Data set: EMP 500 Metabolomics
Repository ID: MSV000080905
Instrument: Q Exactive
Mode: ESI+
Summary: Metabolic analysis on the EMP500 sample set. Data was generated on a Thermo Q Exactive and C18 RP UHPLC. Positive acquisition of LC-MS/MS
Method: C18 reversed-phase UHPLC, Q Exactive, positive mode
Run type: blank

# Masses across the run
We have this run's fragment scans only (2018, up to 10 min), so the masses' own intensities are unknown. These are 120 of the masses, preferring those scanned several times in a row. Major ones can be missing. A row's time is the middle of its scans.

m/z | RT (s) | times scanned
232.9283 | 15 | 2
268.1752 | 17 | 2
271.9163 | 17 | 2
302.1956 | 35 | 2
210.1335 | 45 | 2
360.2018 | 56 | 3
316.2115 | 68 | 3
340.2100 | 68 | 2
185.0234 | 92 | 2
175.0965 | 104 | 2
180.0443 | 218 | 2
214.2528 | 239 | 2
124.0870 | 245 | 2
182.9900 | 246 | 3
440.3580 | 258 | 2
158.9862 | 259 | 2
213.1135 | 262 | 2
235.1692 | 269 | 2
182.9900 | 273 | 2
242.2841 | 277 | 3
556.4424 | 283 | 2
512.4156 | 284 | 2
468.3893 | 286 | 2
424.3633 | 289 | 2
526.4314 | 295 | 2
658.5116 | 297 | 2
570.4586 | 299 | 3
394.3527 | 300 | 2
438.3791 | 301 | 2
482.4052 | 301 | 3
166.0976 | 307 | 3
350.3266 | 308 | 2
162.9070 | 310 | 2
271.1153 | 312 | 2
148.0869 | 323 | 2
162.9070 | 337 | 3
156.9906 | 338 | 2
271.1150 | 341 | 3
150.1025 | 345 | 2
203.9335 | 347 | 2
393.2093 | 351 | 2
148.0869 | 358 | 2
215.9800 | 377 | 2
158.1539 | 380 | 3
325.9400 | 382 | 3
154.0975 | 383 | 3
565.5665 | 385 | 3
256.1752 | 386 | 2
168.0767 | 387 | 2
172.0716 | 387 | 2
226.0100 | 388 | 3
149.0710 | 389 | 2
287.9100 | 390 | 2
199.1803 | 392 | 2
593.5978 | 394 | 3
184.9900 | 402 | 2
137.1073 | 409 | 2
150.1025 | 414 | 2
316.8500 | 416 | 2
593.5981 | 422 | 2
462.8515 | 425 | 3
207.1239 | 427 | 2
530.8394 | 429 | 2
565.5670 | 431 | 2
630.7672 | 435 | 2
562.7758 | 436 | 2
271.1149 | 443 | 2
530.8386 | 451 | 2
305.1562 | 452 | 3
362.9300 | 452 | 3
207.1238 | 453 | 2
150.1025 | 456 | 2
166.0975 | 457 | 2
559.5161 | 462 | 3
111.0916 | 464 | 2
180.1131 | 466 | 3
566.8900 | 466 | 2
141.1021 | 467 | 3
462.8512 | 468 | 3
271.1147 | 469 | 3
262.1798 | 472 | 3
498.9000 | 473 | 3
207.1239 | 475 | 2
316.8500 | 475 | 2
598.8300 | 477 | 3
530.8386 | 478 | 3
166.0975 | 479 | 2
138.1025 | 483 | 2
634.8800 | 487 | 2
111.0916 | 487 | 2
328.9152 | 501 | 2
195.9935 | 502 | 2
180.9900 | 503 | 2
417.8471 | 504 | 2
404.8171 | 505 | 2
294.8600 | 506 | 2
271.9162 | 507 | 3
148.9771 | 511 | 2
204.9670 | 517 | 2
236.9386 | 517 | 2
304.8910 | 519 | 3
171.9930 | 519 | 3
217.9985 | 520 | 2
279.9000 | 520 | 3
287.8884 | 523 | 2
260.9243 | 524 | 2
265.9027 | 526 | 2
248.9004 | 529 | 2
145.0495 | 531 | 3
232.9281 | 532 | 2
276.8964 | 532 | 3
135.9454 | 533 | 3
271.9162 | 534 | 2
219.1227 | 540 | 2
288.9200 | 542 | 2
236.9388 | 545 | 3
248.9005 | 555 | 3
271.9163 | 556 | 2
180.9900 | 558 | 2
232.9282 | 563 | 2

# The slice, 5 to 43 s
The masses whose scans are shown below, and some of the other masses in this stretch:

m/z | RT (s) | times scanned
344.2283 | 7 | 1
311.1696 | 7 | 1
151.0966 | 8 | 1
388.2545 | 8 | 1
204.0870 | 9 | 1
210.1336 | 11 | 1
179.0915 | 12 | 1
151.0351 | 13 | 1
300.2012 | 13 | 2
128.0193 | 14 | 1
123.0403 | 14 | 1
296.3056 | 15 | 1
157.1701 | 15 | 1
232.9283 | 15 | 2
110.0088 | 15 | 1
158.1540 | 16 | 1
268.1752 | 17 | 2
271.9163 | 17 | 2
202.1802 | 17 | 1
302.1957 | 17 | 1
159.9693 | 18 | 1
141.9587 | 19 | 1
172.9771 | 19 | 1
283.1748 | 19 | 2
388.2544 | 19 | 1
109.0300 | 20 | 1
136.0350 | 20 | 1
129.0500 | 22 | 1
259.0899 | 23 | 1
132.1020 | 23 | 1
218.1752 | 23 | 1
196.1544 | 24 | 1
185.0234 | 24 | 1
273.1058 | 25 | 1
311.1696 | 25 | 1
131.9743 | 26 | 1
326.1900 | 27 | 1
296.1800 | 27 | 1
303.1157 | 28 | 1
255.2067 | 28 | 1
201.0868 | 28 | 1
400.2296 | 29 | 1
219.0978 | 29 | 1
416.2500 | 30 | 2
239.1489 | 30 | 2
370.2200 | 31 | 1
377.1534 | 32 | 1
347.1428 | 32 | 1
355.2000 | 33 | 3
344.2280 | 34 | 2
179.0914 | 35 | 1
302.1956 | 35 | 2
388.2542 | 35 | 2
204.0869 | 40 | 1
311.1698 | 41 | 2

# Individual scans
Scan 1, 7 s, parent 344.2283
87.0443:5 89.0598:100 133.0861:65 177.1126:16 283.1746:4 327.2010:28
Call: Best structure, with high confidence: heptaethylene glycol, OCCOCCOCCOCCOCCOCCOCCO (C14H30O8, [M+NH4]+). Class: Organooxygen compounds.
Ranked candidates for C14H30O8 [M+NH4]+:
heptaethylene glycol, OCCOCCOCCOCCOCCOCCOCCO, p=0.96
other, p=0.04
Peak formulas, by exact mass:
m/z 87.0443 C4H7O2+
m/z 89.0598 C4H9O2+
m/z 133.0861 C6H13O3+
m/z 177.1126 C8H17O4+
m/z 283.1746 C12H27O7+
m/z 327.2010 C14H31O8+

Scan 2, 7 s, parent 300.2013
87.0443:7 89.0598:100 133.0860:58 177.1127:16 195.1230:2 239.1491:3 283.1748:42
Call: Best structure, with high confidence: Hexaethylene glycol, OCCOCCOCCOCCOCCOCCO (C12H26O7, [M+NH4]+). Class: Organooxygen compounds.
Ranked candidates for C12H26O7 [M+NH4]+:
Hexaethylene glycol, OCCOCCOCCOCCOCCOCCO, p=0.95
other, p=0.05
Peak formulas, by exact mass:
m/z 87.0443 C4H7O2+
m/z 89.0598 C4H9O2+
m/z 133.0860 C6H13O3+
m/z 283.1748 C12H27O7+

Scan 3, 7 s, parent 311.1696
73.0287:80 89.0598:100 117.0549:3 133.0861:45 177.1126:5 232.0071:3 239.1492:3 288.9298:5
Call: Likely formula C13H26O8 ([M+H]+, ion C13H27O8+). Class: Carboxylic acids and derivatives.
Ranked candidates for C13H26O8 [M+H]+:
O=COCCOCCOCCOCCOCCOCCO, p=0.58
O=C(O)CCOCCOCCOCCOCCOCCO, p=0.03
other, p=0.39
Peak formulas, by exact mass:
m/z 73.0287 C3H5O2+
m/z 89.0598 C4H9O2+
m/z 133.0861 C6H13O3+
m/z 177.1126 C8H17O4+

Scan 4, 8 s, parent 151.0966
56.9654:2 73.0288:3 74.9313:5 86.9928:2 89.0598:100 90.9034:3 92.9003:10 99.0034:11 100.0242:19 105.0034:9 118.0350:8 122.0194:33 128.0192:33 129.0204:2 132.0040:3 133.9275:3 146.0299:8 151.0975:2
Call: Likely formula C6H14O4 ([M+H]+, ion C6H15O4+).
Ranked candidates for C6H14O4 [M+H]+:
Triethylene glycol, OCCOCCOCCO, p=0.56
other, p=0.44
Peak formulas, by exact mass:
m/z 89.0598 C4H9O2+
m/z 151.0975 C6H15O4+ (precursor)

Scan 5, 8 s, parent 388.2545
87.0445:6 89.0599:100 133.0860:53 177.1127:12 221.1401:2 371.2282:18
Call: Best structure, with high confidence: Octaethylene glycol, OCCOCCOCCOCCOCCOCCOCCOCCO (C16H34O9, [M+NH4]+). Class: Organooxygen compounds.
Ranked candidates for C16H34O9 [M+NH4]+:
Octaethylene glycol, OCCOCCOCCOCCOCCOCCOCCOCCO, p=0.90
other, p=0.10
Peak formulas, by exact mass:
m/z 87.0445 C4H7O2+
m/z 89.0599 C4H9O2+
m/z 133.0860 C6H13O3+
m/z 177.1127 C8H17O4+
m/z 371.2282 C16H35O9+

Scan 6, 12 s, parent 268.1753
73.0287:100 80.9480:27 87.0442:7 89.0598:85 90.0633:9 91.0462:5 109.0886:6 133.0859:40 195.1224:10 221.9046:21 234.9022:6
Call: Likely formula C11H22O6 ([M+NH4]+, ion C11H26NO6+).
Ranked candidates for C11H22O6 [M+NH4]+:
CCOCCOCCOCCOCCOC=O (in silico), p=0.10
3-[2-[2-[2-(2-hydroxyethoxy)ethoxy]ethoxy]ethoxy]propanal, O=CCCOCCOCCOCCOCCO, p=0.09
2-[2-[2-[2-(oxiran-2-ylmethoxy)ethoxy]ethoxy]ethoxy]ethanol, OCCOCCOCCOCCOCC1CO1, p=0.04
other, p=0.77
Peak formulas, by exact mass:
m/z 73.0287 C3H5O2+
m/z 87.0442 C4H7O2+
m/z 89.0598 C4H9O2+
m/z 133.0859 C6H13O3+
m/z 195.1224 C8H19O5+

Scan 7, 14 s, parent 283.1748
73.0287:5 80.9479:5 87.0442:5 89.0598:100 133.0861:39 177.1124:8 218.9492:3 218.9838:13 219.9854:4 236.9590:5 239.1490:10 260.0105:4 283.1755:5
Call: C12H26O7, seen as [M+H]+. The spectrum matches Hexaethylene glycol, OCCOCCOCCOCCOCCOCCO (MSI level 2). (Organooxygen compounds).
Peak formulas, by exact mass:
m/z 87.0442 C4H7O2+
m/z 89.0598 C4H9O2+
m/z 133.0861 C6H13O3+
m/z 177.1124 C8H17O4+
m/z 239.1490 C10H23O6+
m/z 283.1755 C12H27O7+ (precursor)

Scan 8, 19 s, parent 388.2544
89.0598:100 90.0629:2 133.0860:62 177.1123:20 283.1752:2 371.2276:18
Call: Best structure, with high confidence: Octaethylene glycol, OCCOCCOCCOCCOCCOCCOCCOCCO (C16H34O9, [M+NH4]+). Class: Organooxygen compounds.
Ranked candidates for C16H34O9 [M+NH4]+:
Octaethylene glycol, OCCOCCOCCOCCOCCOCCOCCOCCO, p=0.90
other, p=0.10
Peak formulas, by exact mass:
m/z 89.0598 C4H9O2+
m/z 133.0860 C6H13O3+
m/z 177.1123 C8H17O4+
m/z 371.2276 C16H35O9+

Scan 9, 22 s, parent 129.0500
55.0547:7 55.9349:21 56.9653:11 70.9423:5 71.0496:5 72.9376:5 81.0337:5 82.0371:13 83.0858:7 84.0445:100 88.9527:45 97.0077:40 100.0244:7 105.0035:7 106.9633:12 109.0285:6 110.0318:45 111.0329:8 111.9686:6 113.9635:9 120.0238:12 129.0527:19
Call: Small ions: 55.0547 C4H7+.

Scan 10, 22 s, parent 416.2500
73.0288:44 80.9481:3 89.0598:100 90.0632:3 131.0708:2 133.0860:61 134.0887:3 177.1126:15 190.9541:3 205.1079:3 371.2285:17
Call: Likely formula C17H34O10 ([M+NH4]+, ion C17H38NO10+). Class: Carboxylic acids and derivatives.
Ranked candidates for C17H34O10 [M+NH4]+:
O=COCCOCCOCCOCCOCCOCCOCCOCCO (in silico), p=0.21
other, p=0.79
Peak formulas, by exact mass:
m/z 73.0288 C3H5O2+
m/z 89.0598 C4H9O2+
m/z 133.0860 C6H13O3+
m/z 177.1126 C8H17O4+
m/z 371.2285 C16H35O9+

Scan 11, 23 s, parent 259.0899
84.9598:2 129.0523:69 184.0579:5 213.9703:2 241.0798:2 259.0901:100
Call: Ranked ion formulas (unconfirmed): C8H16N2NaO6+, score 0.44.

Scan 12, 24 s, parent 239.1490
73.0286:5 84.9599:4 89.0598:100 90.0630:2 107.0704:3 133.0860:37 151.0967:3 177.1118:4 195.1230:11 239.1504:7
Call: The ion is C10H23O6+. May be an in-source fragment.
Peak formulas, by exact mass:
m/z 73.0286 C3H5O2+
m/z 89.0598 C4H9O2+
m/z 133.0860 C6H13O3+
m/z 177.1118 C8H17O4+
m/z 195.1230 C8H19O5+
m/z 239.1504 C10H23O6+ (precursor)

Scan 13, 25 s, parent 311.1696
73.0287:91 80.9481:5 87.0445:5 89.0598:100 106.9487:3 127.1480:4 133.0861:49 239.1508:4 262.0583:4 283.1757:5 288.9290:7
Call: Likely formula C13H26O8 ([M+H]+, ion C13H27O8+). Class: Carboxylic acids and derivatives.
Ranked candidates for C13H26O8 [M+H]+:
O=COCCOCCOCCOCCOCCOCCO, p=0.58
O=C(O)CCOCCOCCOCCOCCOCCO, p=0.03
other, p=0.39
Peak formulas, by exact mass:
m/z 73.0287 C3H5O2+
m/z 87.0445 C4H7O2+
m/z 89.0598 C4H9O2+
m/z 133.0861 C6H13O3+
m/z 283.1757 C12H27O7+

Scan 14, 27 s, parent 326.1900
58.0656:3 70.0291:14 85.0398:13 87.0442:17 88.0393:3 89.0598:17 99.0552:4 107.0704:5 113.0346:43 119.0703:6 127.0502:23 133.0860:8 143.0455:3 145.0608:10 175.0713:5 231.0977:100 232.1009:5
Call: Small ions: 127.0502 C5H7N2O2+, 119.0703 C5H11O3+, 113.0346 C4H5N2O2+, 107.0704 C4H11O3+, 89.0598 C4H9O2+, 87.0442 C4H7O2+, 85.0398 C3H5N2O+, 70.0291 C3H4NO+.

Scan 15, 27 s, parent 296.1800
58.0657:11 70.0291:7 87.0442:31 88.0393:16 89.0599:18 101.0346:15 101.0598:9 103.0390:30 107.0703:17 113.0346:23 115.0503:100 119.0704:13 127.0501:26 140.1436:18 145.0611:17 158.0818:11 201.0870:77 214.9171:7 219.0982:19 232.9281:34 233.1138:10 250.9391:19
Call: Small ions: 140.1436 C9H18N+, 119.0704 C5H11O3+, 107.0703 C4H11O3+, 103.0390 C4H7O3+, 89.0599 C4H9O2+, 88.0393 C3H6NO2+, 87.0442 C4H7O2+, 70.0291 C3H4NO+, 58.0657 C3H8N+.

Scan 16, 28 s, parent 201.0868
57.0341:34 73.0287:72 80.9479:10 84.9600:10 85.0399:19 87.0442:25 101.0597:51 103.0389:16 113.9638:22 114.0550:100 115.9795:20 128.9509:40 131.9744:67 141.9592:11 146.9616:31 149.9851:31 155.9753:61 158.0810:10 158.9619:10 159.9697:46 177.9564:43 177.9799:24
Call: Likely formula C8H12N2O4 ([M+H]+, ion C8H13N2O4+). Much of the strong signal is not assigned to this ion.

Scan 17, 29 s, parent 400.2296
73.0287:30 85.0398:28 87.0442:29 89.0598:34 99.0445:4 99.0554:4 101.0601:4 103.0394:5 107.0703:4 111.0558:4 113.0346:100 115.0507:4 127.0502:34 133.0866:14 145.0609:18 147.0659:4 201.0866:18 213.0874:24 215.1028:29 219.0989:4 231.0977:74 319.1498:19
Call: Small ions: 133.0866 C6H13O3+, 127.0502 C5H7N2O2+, 113.0346 C4H5N2O2+, 103.0394 C4H7O3+, 89.0598 C4H9O2+, 87.0442 C4H7O2+, 85.0398 C3H5N2O+, 73.0287 C3H5O2+.

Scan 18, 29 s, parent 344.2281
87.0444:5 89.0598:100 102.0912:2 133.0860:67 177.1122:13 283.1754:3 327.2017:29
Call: Best structure, with high confidence: heptaethylene glycol, OCCOCCOCCOCCOCCOCCOCCO (C14H30O8, [M+NH4]+). Class: Organooxygen compounds.
Ranked candidates for C14H30O8 [M+NH4]+:
heptaethylene glycol, OCCOCCOCCOCCOCCOCCOCCO, p=0.96
other, p=0.04
Peak formulas, by exact mass:
m/z 87.0444 C4H7O2+
m/z 89.0598 C4H9O2+
m/z 133.0860 C6H13O3+
m/z 177.1122 C8H17O4+
m/z 327.2017 C14H31O8+

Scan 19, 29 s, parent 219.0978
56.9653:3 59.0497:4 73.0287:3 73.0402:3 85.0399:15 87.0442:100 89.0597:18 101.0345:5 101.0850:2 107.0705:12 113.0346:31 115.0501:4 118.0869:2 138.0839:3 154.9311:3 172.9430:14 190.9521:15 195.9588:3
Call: Best ion formula, uncertain: C8H15N2O5+.
Peak formulas, by exact mass:
m/z 59.0497 C3H7O+
m/z 85.0399 C3H5N2O+
m/z 87.0442 C4H7O2+
m/z 89.0597 C4H9O2+
m/z 101.0345 C3H5N2O2+
m/z 107.0705 C4H11O3+
m/z 113.0346 C4H5N2O2+

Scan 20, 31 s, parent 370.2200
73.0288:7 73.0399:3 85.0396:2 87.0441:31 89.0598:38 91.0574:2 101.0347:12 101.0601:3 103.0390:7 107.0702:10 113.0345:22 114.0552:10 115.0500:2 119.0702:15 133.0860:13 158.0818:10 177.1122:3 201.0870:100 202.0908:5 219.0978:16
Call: Small ions: 158.0818 C7H12NO3+, 119.0702 C5H11O3+, 114.0552 C5H8NO2+, 113.0345 C4H5N2O2+, 107.0702 C4H11O3+, 103.0390 C4H7O3+, 101.0347 C3H5N2O2+, 89.0598 C4H9O2+, 87.0441 C4H7O2+, 73.0288 C3H5O2+.

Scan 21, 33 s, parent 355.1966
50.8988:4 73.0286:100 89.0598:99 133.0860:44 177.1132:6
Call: Likely formula C15H30O9 ([M+H]+, ion C15H31O9+).
Ranked candidates for C15H30O9 [M+H]+:
O=COCCOCCOCCOCCOCCOCCOCCO (in silico), p=0.22
other, p=0.78
Peak formulas, by exact mass:
m/z 73.0286 C3H5O2+
m/z 89.0598 C4H9O2+
m/z 133.0860 C6H13O3+
m/z 177.1132 C8H17O4+

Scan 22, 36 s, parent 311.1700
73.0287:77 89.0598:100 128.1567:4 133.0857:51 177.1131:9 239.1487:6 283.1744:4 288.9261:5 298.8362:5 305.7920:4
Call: Likely formula C13H26O8 ([M+H]+, ion C13H27O8+). Class: Carboxylic acids and derivatives.
Ranked candidates for C13H26O8 [M+H]+:
O=COCCOCCOCCOCCOCCOCCO, p=0.58
O=C(O)CCOCCOCCOCCOCCOCCO, p=0.03
other, p=0.39
Peak formulas, by exact mass:
m/z 73.0287 C3H5O2+
m/z 89.0598 C4H9O2+
m/z 133.0857 C6H13O3+
m/z 177.1131 C8H17O4+
m/z 239.1487 C10H23O6+
m/z 283.1744 C12H27O7+

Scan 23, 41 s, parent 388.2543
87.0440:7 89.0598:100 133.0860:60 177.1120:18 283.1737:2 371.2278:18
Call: Best structure, with high confidence: Octaethylene glycol, OCCOCCOCCOCCOCCOCCOCCOCCO (C16H34O9, [M+NH4]+). Class: Organooxygen compounds.
Ranked candidates for C16H34O9 [M+NH4]+:
Octaethylene glycol, OCCOCCOCCOCCOCCOCCOCCOCCO, p=0.90
other, p=0.10
Peak formulas, by exact mass:
m/z 87.0440 C4H7O2+
m/z 89.0598 C4H9O2+
m/z 133.0860 C6H13O3+
m/z 177.1120 C8H17O4+
m/z 371.2278 C16H35O9+

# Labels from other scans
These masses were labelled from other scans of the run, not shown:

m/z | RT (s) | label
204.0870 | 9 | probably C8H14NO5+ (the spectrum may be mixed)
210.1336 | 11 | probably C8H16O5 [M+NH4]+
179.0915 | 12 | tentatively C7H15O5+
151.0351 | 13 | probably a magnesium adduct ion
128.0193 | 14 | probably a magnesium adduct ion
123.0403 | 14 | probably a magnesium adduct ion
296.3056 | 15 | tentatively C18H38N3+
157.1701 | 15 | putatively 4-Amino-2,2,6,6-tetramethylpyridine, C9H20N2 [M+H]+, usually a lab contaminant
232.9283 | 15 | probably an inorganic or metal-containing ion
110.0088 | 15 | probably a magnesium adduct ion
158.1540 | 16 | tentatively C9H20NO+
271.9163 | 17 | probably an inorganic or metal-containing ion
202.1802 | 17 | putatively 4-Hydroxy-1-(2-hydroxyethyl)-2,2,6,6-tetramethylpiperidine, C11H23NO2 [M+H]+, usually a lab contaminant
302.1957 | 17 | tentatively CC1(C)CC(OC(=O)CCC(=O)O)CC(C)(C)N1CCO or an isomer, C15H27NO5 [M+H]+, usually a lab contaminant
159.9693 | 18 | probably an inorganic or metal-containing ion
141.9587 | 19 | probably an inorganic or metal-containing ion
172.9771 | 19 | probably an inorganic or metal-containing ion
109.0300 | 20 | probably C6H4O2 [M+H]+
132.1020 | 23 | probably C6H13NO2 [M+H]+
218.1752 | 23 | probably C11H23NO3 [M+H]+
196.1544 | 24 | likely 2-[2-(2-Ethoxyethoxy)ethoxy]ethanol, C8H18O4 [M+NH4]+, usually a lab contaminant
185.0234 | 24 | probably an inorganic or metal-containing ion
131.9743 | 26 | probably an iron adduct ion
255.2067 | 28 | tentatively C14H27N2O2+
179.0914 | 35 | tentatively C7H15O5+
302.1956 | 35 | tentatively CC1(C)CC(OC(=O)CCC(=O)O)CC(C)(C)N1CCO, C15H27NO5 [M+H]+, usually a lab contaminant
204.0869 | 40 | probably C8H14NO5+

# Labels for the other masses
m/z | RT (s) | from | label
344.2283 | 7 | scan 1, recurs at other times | heptaethylene glycol, C14H30O8 [M+NH4]+, usually a lab contaminant (perhaps background, or a peak's tail)
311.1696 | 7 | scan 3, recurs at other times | probably C13H26O8 [M+H]+ (perhaps background, or a peak's tail)
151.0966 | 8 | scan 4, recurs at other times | probably C6H14O4 [M+H]+ (perhaps background, or a peak's tail)
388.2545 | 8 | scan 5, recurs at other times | Octaethylene glycol, C16H34O9 [M+NH4]+, usually a lab contaminant (perhaps background, or a peak's tail)
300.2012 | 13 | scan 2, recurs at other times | Hexaethylene glycol, C12H26O7 [M+NH4]+, usually a lab contaminant (perhaps background, or a peak's tail)
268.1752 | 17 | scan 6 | probably C11H22O6 [M+NH4]+
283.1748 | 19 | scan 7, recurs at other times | putatively Hexaethylene glycol, C12H26O7 [M+H]+, usually a lab contaminant (perhaps background, or a peak's tail)
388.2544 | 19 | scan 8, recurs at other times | Octaethylene glycol, C16H34O9 [M+NH4]+, usually a lab contaminant (perhaps background, or a peak's tail)
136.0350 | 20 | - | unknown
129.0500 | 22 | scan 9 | unknown
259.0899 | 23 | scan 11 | unknown
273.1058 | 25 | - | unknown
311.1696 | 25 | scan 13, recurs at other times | probably C13H26O8 [M+H]+ (perhaps background, or a peak's tail)
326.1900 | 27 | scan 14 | unknown
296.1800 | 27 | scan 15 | unknown
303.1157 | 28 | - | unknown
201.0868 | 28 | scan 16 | probably C8H12N2O4 [M+H]+ (the spectrum may be mixed)
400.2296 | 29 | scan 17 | unknown
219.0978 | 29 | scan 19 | tentatively C8H15N2O5+
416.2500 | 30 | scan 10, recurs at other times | probably C17H34O10 [M+NH4]+ (perhaps background, or a peak's tail)
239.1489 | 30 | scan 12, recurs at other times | C10H23O6+ (perhaps background, or a peak's tail)
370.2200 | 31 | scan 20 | unknown
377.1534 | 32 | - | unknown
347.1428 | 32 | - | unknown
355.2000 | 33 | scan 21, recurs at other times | probably C15H30O9 [M+H]+ (perhaps background, or a peak's tail)
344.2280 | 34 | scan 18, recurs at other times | heptaethylene glycol, C14H30O8 [M+NH4]+, usually a lab contaminant (perhaps background, or a peak's tail)
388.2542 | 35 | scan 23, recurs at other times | Octaethylene glycol, C16H34O9 [M+NH4]+, usually a lab contaminant (perhaps background, or a peak's tail)
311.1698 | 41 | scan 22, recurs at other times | probably C13H26O8 [M+H]+ (perhaps background, or a peak's tail)